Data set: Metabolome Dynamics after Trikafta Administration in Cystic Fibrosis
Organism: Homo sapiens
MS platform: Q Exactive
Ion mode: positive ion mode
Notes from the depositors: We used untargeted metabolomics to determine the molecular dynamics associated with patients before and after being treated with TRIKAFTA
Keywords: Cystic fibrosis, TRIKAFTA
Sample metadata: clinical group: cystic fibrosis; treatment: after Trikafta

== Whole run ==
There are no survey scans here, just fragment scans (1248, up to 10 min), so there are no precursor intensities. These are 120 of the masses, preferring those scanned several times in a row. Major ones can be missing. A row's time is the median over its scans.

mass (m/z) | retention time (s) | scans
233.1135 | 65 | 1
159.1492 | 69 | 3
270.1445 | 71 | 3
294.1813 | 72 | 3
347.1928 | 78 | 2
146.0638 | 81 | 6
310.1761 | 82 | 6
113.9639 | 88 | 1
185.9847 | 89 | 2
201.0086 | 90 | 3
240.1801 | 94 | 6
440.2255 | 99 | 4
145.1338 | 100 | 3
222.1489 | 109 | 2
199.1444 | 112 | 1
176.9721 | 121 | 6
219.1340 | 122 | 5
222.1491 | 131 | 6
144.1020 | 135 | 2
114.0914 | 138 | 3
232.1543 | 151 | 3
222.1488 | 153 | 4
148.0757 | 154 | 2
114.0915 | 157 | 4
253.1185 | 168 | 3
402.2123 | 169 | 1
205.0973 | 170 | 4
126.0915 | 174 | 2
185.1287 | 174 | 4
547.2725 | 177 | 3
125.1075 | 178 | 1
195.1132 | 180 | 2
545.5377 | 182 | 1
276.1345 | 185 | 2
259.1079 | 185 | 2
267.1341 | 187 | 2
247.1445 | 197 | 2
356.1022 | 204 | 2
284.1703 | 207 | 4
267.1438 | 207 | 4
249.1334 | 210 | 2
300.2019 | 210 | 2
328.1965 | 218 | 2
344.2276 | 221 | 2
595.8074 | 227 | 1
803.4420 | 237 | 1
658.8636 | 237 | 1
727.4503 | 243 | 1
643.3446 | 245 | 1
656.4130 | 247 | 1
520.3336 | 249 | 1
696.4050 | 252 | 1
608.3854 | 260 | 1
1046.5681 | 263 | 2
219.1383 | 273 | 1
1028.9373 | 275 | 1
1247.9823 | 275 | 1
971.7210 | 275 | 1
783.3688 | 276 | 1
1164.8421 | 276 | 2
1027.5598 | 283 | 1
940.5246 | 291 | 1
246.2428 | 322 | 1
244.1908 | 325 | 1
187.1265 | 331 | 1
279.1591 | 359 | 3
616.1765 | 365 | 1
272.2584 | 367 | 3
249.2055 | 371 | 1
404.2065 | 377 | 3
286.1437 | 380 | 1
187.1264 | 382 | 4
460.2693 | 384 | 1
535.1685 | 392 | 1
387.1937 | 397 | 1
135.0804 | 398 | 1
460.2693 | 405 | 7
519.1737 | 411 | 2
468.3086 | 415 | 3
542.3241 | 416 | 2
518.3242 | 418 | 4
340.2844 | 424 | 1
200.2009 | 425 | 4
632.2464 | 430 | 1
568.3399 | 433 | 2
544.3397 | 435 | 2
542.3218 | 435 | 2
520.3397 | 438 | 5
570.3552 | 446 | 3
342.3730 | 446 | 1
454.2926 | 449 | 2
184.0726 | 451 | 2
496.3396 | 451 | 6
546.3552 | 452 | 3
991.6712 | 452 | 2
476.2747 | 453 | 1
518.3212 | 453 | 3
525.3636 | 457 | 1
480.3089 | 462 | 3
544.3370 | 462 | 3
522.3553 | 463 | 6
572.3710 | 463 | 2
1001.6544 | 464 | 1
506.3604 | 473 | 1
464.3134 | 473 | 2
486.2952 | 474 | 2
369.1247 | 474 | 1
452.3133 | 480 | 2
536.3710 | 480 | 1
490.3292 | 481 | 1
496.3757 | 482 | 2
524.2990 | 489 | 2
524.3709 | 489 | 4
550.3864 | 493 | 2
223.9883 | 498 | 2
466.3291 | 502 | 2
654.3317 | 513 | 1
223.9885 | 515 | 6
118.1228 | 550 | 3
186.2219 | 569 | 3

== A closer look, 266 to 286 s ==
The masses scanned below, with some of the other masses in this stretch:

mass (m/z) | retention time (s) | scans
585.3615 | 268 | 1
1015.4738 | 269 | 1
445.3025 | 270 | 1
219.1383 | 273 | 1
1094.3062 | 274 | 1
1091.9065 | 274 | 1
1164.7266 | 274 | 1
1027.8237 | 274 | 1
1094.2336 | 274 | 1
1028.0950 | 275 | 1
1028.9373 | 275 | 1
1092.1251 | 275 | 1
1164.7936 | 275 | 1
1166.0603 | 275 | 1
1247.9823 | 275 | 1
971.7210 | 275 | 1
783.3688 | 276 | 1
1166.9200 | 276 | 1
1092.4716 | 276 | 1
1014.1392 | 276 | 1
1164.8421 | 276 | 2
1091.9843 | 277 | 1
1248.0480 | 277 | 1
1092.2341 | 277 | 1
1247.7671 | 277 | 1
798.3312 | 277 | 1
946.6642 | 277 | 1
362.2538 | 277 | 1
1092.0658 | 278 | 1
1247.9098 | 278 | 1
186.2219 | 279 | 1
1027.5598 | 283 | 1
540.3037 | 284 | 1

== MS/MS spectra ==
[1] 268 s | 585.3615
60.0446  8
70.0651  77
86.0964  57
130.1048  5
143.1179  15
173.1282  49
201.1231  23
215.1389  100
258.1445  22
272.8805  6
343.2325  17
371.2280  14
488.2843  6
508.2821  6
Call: Likely formula C27H48N6O8 ([M+H]+, ion C27H49N6O8+). Confidence 0.98. Likely class: Polypeptides.
Annotated peaks: 371.2280 C17H31N4O5+ | 258.1445 C11H20N3O4+ | 215.1389 C10H19N2O3+ | 201.1231 C9H17N2O3+ | 173.1282 C8H17N2O2+ | 143.1179 C7H15N2O+ | 86.0964 C5H12N+ | 70.0651 C4H8N+ | 60.0446 C2H6NO+

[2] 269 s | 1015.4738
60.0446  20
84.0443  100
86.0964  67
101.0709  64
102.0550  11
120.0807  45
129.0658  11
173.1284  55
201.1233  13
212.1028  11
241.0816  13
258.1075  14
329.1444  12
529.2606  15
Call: By mass alone: 173.1284 C8H17N2O2+, 129.0658 C5H9N2O2+, 120.0807 C8H10N+, 102.0550 C4H8NO2+, 101.0709 C4H9N2O+, 86.0964 C5H12N+, 84.0443 C4H6NO+, 60.0446 C2H6NO+. Possible markers: 120.0807 (phenylalanine immonium), 86.0964 (leucine or isoleucine immonium), 84.0443 (glutamate or glutamine fragment).

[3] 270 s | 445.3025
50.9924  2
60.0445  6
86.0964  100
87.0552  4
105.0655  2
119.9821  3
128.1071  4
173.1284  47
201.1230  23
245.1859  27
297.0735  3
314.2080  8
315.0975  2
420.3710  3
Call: Likely formula C21H40N4O6 ([M+H]+, ion C21H41N4O6+). Confidence 0.98.
Annotated peaks: 314.2080 C15H28N3O4+ | 245.1859 C12H25N2O3+ | 201.1230 C9H17N2O3+ | 173.1284 C8H17N2O2+ | 128.1071 C7H14NO+ | 86.0964 C5H12N+ | 60.0445 C2H6NO+

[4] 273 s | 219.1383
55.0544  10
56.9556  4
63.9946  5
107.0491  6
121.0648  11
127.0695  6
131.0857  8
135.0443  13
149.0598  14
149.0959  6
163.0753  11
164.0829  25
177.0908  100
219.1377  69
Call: Ion formula C14H19O2+; adduct and structure open. Confidence 0.99.
Structure candidates for C14H18O2 [M+H]+, most likely first: 2,2,7,7-tetramethyl-3,6-dihydrofuro[3,2-g][1]benzofuran, CC1(C)Cc2ccc3c(c2O1)OC(C)(C)C3 (12%) | 3,8-dimethyl-2,3,4,7,8,9-hexahydropyrano[2,3-g]chromene, CC1COc2cc3c(cc2C1)OCC(C)C3 (5%) | 2,2-dimethyl-7-(2-methylprop-2-enoxy)-3H-1-benzofuran, C=C(C)COc1cccc2c1OC(C)(C)C2 (4%) | not listed (79%)
Annotated peaks: 219.1377 precursor | 177.0908 C11H13O2+ (loss of C3H6) | 164.0829 C10H12O2+• | 163.0753 C10H11O2+ (loss of C4H8) | 149.0959 C10H13O+ (loss of C4H6O) | 149.0598 C9H9O2+ (loss of C5H10) | 135.0443 C8H7O2+ (loss of C6H12) | 131.0857 C10H11+ (loss of C4H8O2) | 121.0648 C8H9O+ (loss of C6H10O) | 107.0491 C7H7O+ | 55.0544 C4H7+

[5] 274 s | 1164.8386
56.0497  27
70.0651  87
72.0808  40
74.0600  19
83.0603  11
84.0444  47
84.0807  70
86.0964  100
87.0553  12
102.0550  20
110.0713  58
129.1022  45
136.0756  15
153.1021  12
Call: By mass alone: 153.1021 C8H13N2O+, 136.0756 C8H10NO+, 129.1022 C6H13N2O+, 110.0713 C5H8N3+, 102.0550 C4H8NO2+, 87.0553 C3H7N2O+, 86.0964 C5H12N+, 84.0807 C5H10N+, 84.0444 C4H6NO+, 83.0603 C4H7N2+, 74.0600 C3H8NO+, 72.0808 C4H10N+, 70.0651 C4H8N+, 56.0497 C3H6N+. Possible markers: 110.0713 (histidine immonium), 86.0964 (leucine or isoleucine immonium), 84.0807 (lysine or pipecolate immonium).

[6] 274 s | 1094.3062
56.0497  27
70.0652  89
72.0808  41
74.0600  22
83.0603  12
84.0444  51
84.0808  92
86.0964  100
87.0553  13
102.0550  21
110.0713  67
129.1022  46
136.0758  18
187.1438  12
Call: By mass alone: 136.0758 C8H10NO+, 129.1022 C6H13N2O+, 110.0713 C5H8N3+, 102.0550 C4H8NO2+, 87.0553 C3H7N2O+, 86.0964 C5H12N+, 84.0808 C5H10N+, 84.0444 C4H6NO+, 83.0603 C4H7N2+, 74.0600 C3H8NO+, 72.0808 C4H10N+, 70.0652 C4H8N+, 56.0497 C3H6N+. Possible markers: 136.0758 (tyrosine immonium), 110.0713 (histidine immonium), 86.0964 (leucine or isoleucine immonium).

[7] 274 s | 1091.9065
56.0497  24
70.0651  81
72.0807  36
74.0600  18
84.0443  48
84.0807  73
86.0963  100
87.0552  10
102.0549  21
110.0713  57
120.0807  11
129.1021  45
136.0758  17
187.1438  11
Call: By mass alone: 136.0758 C8H10NO+, 129.1021 C6H13N2O+, 120.0807 C8H10N+, 110.0713 C5H8N3+, 102.0549 C4H8NO2+, 87.0552 C3H7N2O+, 86.0963 C5H12N+, 84.0807 C5H10N+, 84.0443 C4H6NO+, 74.0600 C3H8NO+, 72.0807 C4H10N+, 70.0651 C4H8N+, 56.0497 C3H6N+. Possible markers: 136.0758 (tyrosine immonium), 110.0713 (histidine immonium), 86.0963 (leucine or isoleucine immonium).

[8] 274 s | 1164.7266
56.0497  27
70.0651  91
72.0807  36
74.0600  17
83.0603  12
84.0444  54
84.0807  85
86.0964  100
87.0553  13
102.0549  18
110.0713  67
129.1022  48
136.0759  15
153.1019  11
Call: By mass alone: 153.1019 C8H13N2O+, 136.0759 C8H10NO+, 129.1022 C6H13N2O+, 110.0713 C5H8N3+, 102.0549 C4H8NO2+, 87.0553 C3H7N2O+, 86.0964 C5H12N+, 84.0807 C5H10N+, 84.0444 C4H6NO+, 83.0603 C4H7N2+, 74.0600 C3H8NO+, 72.0807 C4H10N+, 70.0651 C4H8N+, 56.0497 C3H6N+. Possible markers: 136.0759 (tyrosine immonium), 110.0713 (histidine immonium), 86.0964 (leucine or isoleucine immonium).

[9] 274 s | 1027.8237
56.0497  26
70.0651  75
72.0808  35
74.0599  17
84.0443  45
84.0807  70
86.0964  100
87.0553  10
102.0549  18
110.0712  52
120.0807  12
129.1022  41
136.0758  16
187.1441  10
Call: By mass alone: 136.0758 C8H10NO+, 129.1022 C6H13N2O+, 120.0807 C8H10N+, 110.0712 C5H8N3+, 102.0549 C4H8NO2+, 87.0553 C3H7N2O+, 86.0964 C5H12N+, 84.0807 C5H10N+, 84.0443 C4H6NO+, 74.0599 C3H8NO+, 72.0808 C4H10N+, 70.0651 C4H8N+, 56.0497 C3H6N+. Possible markers: 136.0758 (tyrosine immonium), 110.0712 (histidine immonium), 86.0964 (leucine or isoleucine immonium).

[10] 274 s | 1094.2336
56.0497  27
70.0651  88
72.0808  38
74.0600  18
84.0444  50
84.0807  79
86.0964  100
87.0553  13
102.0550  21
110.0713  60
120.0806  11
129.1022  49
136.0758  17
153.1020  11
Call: By mass alone: 153.1020 C8H13N2O+, 136.0758 C8H10NO+, 129.1022 C6H13N2O+, 120.0806 C8H10N+, 110.0713 C5H8N3+, 102.0550 C4H8NO2+, 87.0553 C3H7N2O+, 86.0964 C5H12N+, 84.0807 C5H10N+, 84.0444 C4H6NO+, 74.0600 C3H8NO+, 72.0808 C4H10N+, 70.0651 C4H8N+, 56.0497 C3H6N+. Possible markers: 136.0758 (tyrosine immonium), 110.0713 (histidine immonium), 86.0964 (leucine or isoleucine immonium).

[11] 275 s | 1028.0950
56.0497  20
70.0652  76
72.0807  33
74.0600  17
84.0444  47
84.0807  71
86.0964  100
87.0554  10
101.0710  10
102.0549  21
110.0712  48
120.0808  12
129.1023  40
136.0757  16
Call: By mass alone: 136.0757 C8H10NO+, 129.1023 C6H13N2O+, 120.0808 C8H10N+, 110.0712 C5H8N3+, 102.0549 C4H8NO2+, 101.0710 C4H9N2O+, 87.0554 C3H7N2O+, 86.0964 C5H12N+, 84.0807 C5H10N+, 84.0444 C4H6NO+, 74.0600 C3H8NO+, 72.0807 C4H10N+, 70.0652 C4H8N+, 56.0497 C3H6N+. Possible markers: 136.0757 (tyrosine immonium), 110.0712 (histidine immonium), 86.0964 (leucine or isoleucine immonium).

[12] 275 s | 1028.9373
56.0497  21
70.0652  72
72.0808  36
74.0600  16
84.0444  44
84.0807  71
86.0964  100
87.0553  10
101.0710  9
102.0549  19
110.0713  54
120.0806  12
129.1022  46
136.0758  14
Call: By mass alone: 136.0758 C8H10NO+, 129.1022 C6H13N2O+, 120.0806 C8H10N+, 110.0713 C5H8N3+, 102.0549 C4H8NO2+, 101.0710 C4H9N2O+, 87.0553 C3H7N2O+, 86.0964 C5H12N+, 84.0807 C5H10N+, 84.0444 C4H6NO+, 74.0600 C3H8NO+, 72.0808 C4H10N+, 70.0652 C4H8N+, 56.0497 C3H6N+. Possible markers: 110.0713 (histidine immonium), 86.0964 (leucine or isoleucine immonium), 84.0807 (lysine or pipecolate immonium).

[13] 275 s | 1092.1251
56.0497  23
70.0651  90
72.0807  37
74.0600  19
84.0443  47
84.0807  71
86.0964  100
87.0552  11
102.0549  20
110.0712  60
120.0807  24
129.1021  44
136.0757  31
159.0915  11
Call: By mass alone: 159.0915 C10H11N2+, 136.0757 C8H10NO+, 129.1021 C6H13N2O+, 120.0807 C8H10N+, 110.0712 C5H8N3+, 102.0549 C4H8NO2+, 87.0552 C3H7N2O+, 86.0964 C5H12N+, 84.0807 C5H10N+, 84.0443 C4H6NO+, 74.0600 C3H8NO+, 72.0807 C4H10N+, 70.0651 C4H8N+, 56.0497 C3H6N+. Possible markers: 136.0757 (tyrosine immonium), 120.0807 (phenylalanine immonium), 110.0712 (histidine immonium).

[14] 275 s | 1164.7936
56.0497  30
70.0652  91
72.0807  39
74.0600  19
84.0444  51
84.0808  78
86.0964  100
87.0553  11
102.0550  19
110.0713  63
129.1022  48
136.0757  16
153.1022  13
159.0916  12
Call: By mass alone: 159.0916 C10H11N2+, 153.1022 C8H13N2O+, 136.0757 C8H10NO+, 129.1022 C6H13N2O+, 110.0713 C5H8N3+, 102.0550 C4H8NO2+, 87.0553 C3H7N2O+, 86.0964 C5H12N+, 84.0808 C5H10N+, 84.0444 C4H6NO+, 74.0600 C3H8NO+, 72.0807 C4H10N+, 70.0652 C4H8N+, 56.0497 C3H6N+. Possible markers: 136.0757 (tyrosine immonium), 110.0713 (histidine immonium), 86.0964 (leucine or isoleucine immonium).

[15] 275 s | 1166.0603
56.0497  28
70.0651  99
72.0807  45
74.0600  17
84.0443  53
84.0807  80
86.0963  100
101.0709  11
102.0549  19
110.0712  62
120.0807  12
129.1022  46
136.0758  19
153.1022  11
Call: By mass alone: 153.1022 C8H13N2O+, 136.0758 C8H10NO+, 129.1022 C6H13N2O+, 120.0807 C8H10N+, 110.0712 C5H8N3+, 102.0549 C4H8NO2+, 101.0709 C4H9N2O+, 86.0963 C5H12N+, 84.0807 C5H10N+, 84.0443 C4H6NO+, 74.0600 C3H8NO+, 72.0807 C4H10N+, 70.0651 C4H8N+, 56.0497 C3H6N+. Possible markers: 136.0758 (tyrosine immonium), 110.0712 (histidine immonium), 86.0963 (leucine or isoleucine immonium).

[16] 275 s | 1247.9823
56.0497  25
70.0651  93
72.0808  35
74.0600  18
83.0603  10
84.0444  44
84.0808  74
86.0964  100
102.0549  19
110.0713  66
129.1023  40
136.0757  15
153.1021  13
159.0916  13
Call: By mass alone: 159.0916 C10H11N2+, 153.1021 C8H13N2O+, 136.0757 C8H10NO+, 129.1023 C6H13N2O+, 110.0713 C5H8N3+, 102.0549 C4H8NO2+, 86.0964 C5H12N+, 84.0808 C5H10N+, 84.0444 C4H6NO+, 83.0603 C4H7N2+, 74.0600 C3H8NO+, 72.0808 C4H10N+, 70.0651 C4H8N+, 56.0497 C3H6N+. Possible markers: 136.0757 (tyrosine immonium), 110.0713 (histidine immonium), 86.0964 (leucine or isoleucine immonium).

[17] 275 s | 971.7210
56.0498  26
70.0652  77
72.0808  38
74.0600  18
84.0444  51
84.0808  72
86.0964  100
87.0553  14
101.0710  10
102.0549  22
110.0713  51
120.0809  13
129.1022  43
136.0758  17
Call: By mass alone: 136.0758 C8H10NO+, 129.1022 C6H13N2O+, 120.0809 C8H10N+, 110.0713 C5H8N3+, 102.0549 C4H8NO2+, 101.0710 C4H9N2O+, 87.0553 C3H7N2O+, 86.0964 C5H12N+, 84.0808 C5H10N+, 84.0444 C4H6NO+, 74.0600 C3H8NO+, 72.0808 C4H10N+, 70.0652 C4H8N+, 56.0498 C3H6N+. Possible markers: 136.0758 (tyrosine immonium), 110.0713 (histidine immonium), 86.0964 (leucine or isoleucine immonium).

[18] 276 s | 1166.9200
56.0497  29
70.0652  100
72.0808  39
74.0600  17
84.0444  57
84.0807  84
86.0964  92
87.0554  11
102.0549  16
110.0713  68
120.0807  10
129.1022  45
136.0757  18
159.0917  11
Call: By mass alone: 159.0917 C10H11N2+, 136.0757 C8H10NO+, 129.1022 C6H13N2O+, 120.0807 C8H10N+, 110.0713 C5H8N3+, 102.0549 C4H8NO2+, 87.0554 C3H7N2O+, 86.0964 C5H12N+, 84.0807 C5H10N+, 84.0444 C4H6NO+, 74.0600 C3H8NO+, 72.0808 C4H10N+, 70.0652 C4H8N+, 56.0497 C3H6N+. Possible markers: 136.0757 (tyrosine immonium), 110.0713 (histidine immonium), 86.0964 (leucine or isoleucine immonium).

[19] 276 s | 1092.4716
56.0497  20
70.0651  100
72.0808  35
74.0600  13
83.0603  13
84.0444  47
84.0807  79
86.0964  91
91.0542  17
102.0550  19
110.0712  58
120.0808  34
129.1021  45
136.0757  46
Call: By mass alone: 136.0757 C8H10NO+, 129.1021 C6H13N2O+, 120.0808 C8H10N+, 110.0712 C5H8N3+, 102.0550 C4H8NO2+, 91.0542 C7H7+, 86.0964 C5H12N+, 84.0807 C5H10N+, 84.0444 C4H6NO+, 83.0603 C4H7N2+, 74.0600 C3H8NO+, 72.0808 C4H10N+, 70.0651 C4H8N+, 56.0497 C3H6N+. Possible markers: 136.0757 (tyrosine immonium), 120.0808 (phenylalanine immonium), 110.0712 (histidine immonium).

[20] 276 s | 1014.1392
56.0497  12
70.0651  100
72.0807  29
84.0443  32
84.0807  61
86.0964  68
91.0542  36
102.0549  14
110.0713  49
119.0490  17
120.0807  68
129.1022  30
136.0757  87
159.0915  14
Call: By mass alone: 159.0915 C10H11N2+, 136.0757 C8H10NO+, 129.1022 C6H13N2O+, 120.0807 C8H10N+, 110.0713 C5H8N3+, 102.0549 C4H8NO2+, 91.0542 C7H7+, 86.0964 C5H12N+, 84.0807 C5H10N+, 84.0443 C4H6NO+, 72.0807 C4H10N+, 70.0651 C4H8N+, 56.0497 C3H6N+. Possible markers: 136.0757 (tyrosine immonium), 120.0807 (phenylalanine immonium), 110.0713 (histidine immonium).

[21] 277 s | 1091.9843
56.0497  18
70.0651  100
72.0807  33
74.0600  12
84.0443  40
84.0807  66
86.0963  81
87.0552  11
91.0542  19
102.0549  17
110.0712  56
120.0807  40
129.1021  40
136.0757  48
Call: By mass alone: 136.0757 C8H10NO+, 129.1021 C6H13N2O+, 120.0807 C8H10N+, 110.0712 C5H8N3+, 102.0549 C4H8NO2+, 91.0542 C7H7+, 87.0552 C3H7N2O+, 86.0963 C5H12N+, 84.0807 C5H10N+, 84.0443 C4H6NO+, 74.0600 C3H8NO+, 72.0807 C4H10N+, 70.0651 C4H8N+, 56.0497 C3H6N+. Possible markers: 136.0757 (tyrosine immonium), 120.0807 (phenylalanine immonium), 110.0712 (histidine immonium).

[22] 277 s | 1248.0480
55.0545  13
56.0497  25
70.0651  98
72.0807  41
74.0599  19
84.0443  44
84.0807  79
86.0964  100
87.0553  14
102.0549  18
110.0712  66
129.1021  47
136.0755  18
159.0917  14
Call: By mass alone: 159.0917 C10H11N2+, 136.0755 C8H10NO+, 129.1021 C6H13N2O+, 110.0712 C5H8N3+, 102.0549 C4H8NO2+, 87.0553 C3H7N2O+, 86.0964 C5H12N+, 84.0807 C5H10N+, 84.0443 C4H6NO+, 74.0599 C3H8NO+, 72.0807 C4H10N+, 70.0651 C4H8N+, 56.0497 C3H6N+, 55.0545 C4H7+. Possible markers: 136.0755 (tyrosine immonium), 110.0712 (histidine immonium), 86.0964 (leucine or isoleucine immonium).

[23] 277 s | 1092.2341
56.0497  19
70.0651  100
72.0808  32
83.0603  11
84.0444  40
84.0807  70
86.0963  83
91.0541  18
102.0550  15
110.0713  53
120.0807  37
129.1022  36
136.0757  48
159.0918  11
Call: By mass alone: 159.0918 C10H11N2+, 136.0757 C8H10NO+, 129.1022 C6H13N2O+, 120.0807 C8H10N+, 110.0713 C5H8N3+, 102.0550 C4H8NO2+, 91.0541 C7H7+, 86.0963 C5H12N+, 84.0807 C5H10N+, 84.0444 C4H6NO+, 83.0603 C4H7N2+, 72.0808 C4H10N+, 70.0651 C4H8N+, 56.0497 C3H6N+. Possible markers: 136.0757 (tyrosine immonium), 120.0807 (phenylalanine immonium), 110.0713 (histidine immonium).

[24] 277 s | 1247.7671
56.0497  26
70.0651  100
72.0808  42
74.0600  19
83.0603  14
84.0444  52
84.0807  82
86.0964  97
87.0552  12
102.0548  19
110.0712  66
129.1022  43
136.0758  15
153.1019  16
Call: By mass alone: 153.1019 C8H13N2O+, 136.0758 C8H10NO+, 129.1022 C6H13N2O+, 110.0712 C5H8N3+, 102.0548 C4H8NO2+, 87.0552 C3H7N2O+, 86.0964 C5H12N+, 84.0807 C5H10N+, 84.0444 C4H6NO+, 83.0603 C4H7N2+, 74.0600 C3H8NO+, 72.0808 C4H10N+, 70.0651 C4H8N+, 56.0497 C3H6N+. Possible markers: 136.0758 (tyrosine immonium), 110.0712 (histidine immonium), 86.0964 (leucine or isoleucine immonium).

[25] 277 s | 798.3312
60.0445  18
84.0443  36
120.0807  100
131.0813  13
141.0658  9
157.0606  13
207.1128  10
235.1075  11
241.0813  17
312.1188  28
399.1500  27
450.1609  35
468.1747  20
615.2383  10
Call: By mass alone: 157.0606 C6H9N2O3+, 141.0658 C6H9N2O2+, 131.0813 C5H11N2O2+, 120.0807 C8H10N+, 84.0443 C4H6NO+, 60.0445 C2H6NO+. Possible markers: 120.0807 (phenylalanine immonium), 84.0443 (glutamate or glutamine fragment).

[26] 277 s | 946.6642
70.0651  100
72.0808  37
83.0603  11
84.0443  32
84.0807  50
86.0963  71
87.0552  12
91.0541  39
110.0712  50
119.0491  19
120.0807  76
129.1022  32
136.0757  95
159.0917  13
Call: By mass alone: 159.0917 C10H11N2+, 136.0757 C8H10NO+, 129.1022 C6H13N2O+, 120.0807 C8H10N+, 110.0712 C5H8N3+, 91.0541 C7H7+, 87.0552 C3H7N2O+, 86.0963 C5H12N+, 84.0807 C5H10N+, 84.0443 C4H6NO+, 83.0603 C4H7N2+, 72.0808 C4H10N+, 70.0651 C4H8N+. Possible markers: 136.0757 (tyrosine immonium), 120.0807 (phenylalanine immonium), 110.0712 (histidine immonium).

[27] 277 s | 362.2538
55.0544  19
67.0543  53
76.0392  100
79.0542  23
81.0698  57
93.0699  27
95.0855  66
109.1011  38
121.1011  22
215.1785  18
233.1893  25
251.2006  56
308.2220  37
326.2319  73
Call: Likely formula C18H35NO6 ([M+H]+, ion C18H36NO6+). Confidence 0.98. Likely class: Carboxylic acids and derivatives.
Structure candidates for C18H35NO6 [M+H]+, most likely first: O=C(O)CNC(=O)CCCCCCCC(O)C(O)CCCCCCO (in silico) (16%) | not listed (84%)
Annotated peaks: 326.2319 C18H32NO4+ (loss of 2 H2O) | 308.2220 C18H30NO3+ (loss of 3 H2O) | 251.2006 C16H27O2+ | 233.1893 C16H25O+ | 215.1785 C16H23+ | 121.1011 C9H13+ | 109.1011 C8H13+ | 95.0855 C7H11+ | 93.0699 C7H9+ | 81.0698 C6H9+ | 79.0542 C6H7+ | 76.0392 C2H6NO2+ | 67.0543 C5H7+ | 55.0544 C4H7+

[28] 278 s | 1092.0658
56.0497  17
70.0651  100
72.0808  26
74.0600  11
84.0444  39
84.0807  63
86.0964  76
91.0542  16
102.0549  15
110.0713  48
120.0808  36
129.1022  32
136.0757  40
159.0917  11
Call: By mass alone: 159.0917 C10H11N2+, 136.0757 C8H10NO+, 129.1022 C6H13N2O+, 120.0808 C8H10N+, 110.0713 C5H8N3+, 102.0549 C4H8NO2+, 91.0542 C7H7+, 86.0964 C5H12N+, 84.0807 C5H10N+, 84.0444 C4H6NO+, 74.0600 C3H8NO+, 72.0808 C4H10N+, 70.0651 C4H8N+, 56.0497 C3H6N+. Possible markers: 136.0757 (tyrosine immonium), 120.0808 (phenylalanine immonium), 110.0713 (histidine immonium).

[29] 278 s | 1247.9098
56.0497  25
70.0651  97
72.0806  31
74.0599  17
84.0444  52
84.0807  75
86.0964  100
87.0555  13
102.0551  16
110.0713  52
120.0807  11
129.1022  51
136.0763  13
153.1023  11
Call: By mass alone: 153.1023 C8H13N2O+, 129.1022 C6H13N2O+, 120.0807 C8H10N+, 110.0713 C5H8N3+, 102.0551 C4H8NO2+, 87.0555 C3H7N2O+, 86.0964 C5H12N+, 84.0807 C5H10N+, 84.0444 C4H6NO+, 74.0599 C3H8NO+, 72.0806 C4H10N+, 70.0651 C4H8N+, 56.0497 C3H6N+. Possible markers: 110.0713 (histidine immonium), 86.0964 (leucine or isoleucine immonium), 84.0807 (lysine or pipecolate immonium).

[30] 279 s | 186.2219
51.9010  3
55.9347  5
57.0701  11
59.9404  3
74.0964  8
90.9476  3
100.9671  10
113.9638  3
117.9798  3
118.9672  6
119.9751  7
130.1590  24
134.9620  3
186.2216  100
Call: Ion formula C12H28N+; adduct and structure open.

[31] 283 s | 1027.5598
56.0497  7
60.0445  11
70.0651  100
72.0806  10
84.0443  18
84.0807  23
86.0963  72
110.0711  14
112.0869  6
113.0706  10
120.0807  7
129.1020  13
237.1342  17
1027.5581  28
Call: Likely formula C48H74N12O13 ([M+H]+, ion C48H75N12O13+). Confidence 0.81. Likely class: Polypeptides.
Annotated peaks: 1027.5581 precursor | 237.1342 C11H17N4O2+ | 129.1020 C6H13N2O+ | 120.0807 C8H10N+ | 113.0706 C5H9N2O+ | 112.0869 C5H10N3+ | 110.0711 C5H8N3+ | 86.0963 C5H12N+ | 84.0807 C5H10N+ | 84.0443 C4H6NO+ | 72.0806 C4H10N+ | 70.0651 C4H8N+ | 60.0445 C2H6NO+ | 56.0497 C3H6N+

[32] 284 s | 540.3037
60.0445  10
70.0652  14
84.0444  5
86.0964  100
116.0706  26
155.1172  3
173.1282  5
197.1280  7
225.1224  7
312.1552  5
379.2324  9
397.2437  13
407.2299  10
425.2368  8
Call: Likely formula C25H41N5O8 ([M+H]+, ion C25H42N5O8+). Confidence 0.82. Likely class: Polypeptides.
Annotated peaks: 397.2437 C19H33N4O5+ | 379.2324 C18H35O8+ | 312.1552 C14H22N3O5+ | 225.1224 C11H17N2O3+ | 197.1280 C10H17N2O2+ | 173.1282 C8H17N2O2+ | 116.0706 C5H10NO2+ | 86.0964 C5H12N+ | 84.0444 C4H6NO+ | 70.0652 C4H8N+ | 60.0445 C2H6NO+

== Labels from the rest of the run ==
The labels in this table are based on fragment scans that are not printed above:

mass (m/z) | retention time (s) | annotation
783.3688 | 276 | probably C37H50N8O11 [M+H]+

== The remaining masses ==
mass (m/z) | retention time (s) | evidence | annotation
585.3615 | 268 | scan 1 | probably C27H48N6O8 [M+H]+
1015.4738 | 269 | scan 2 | unknown
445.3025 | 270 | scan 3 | probably C21H40N4O6 [M+H]+
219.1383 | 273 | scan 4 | C14H19O2+
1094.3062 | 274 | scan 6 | unknown
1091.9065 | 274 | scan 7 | unknown
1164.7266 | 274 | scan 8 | unknown
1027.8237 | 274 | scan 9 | unknown
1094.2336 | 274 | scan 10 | unknown
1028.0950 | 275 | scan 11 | unknown
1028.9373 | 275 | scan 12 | unknown
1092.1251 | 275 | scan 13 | unknown
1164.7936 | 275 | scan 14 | unknown
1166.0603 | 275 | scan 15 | unknown
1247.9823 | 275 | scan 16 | unknown
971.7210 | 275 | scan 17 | unknown
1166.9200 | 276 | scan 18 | unknown
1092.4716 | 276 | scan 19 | unknown
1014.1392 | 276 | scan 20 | unknown
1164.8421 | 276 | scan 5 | unknown
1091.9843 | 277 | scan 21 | unknown
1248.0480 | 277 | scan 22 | unknown
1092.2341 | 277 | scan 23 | unknown
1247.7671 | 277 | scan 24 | unknown
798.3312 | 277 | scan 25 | unknown
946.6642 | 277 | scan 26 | unknown
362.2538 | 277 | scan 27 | probably C18H35NO6 [M+H]+
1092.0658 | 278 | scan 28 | unknown
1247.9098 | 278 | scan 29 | unknown
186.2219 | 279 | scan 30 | probably C12H28N+
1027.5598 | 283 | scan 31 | probably C48H74N12O13 [M+H]+
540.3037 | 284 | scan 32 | probably C25H41N5O8 [M+H]+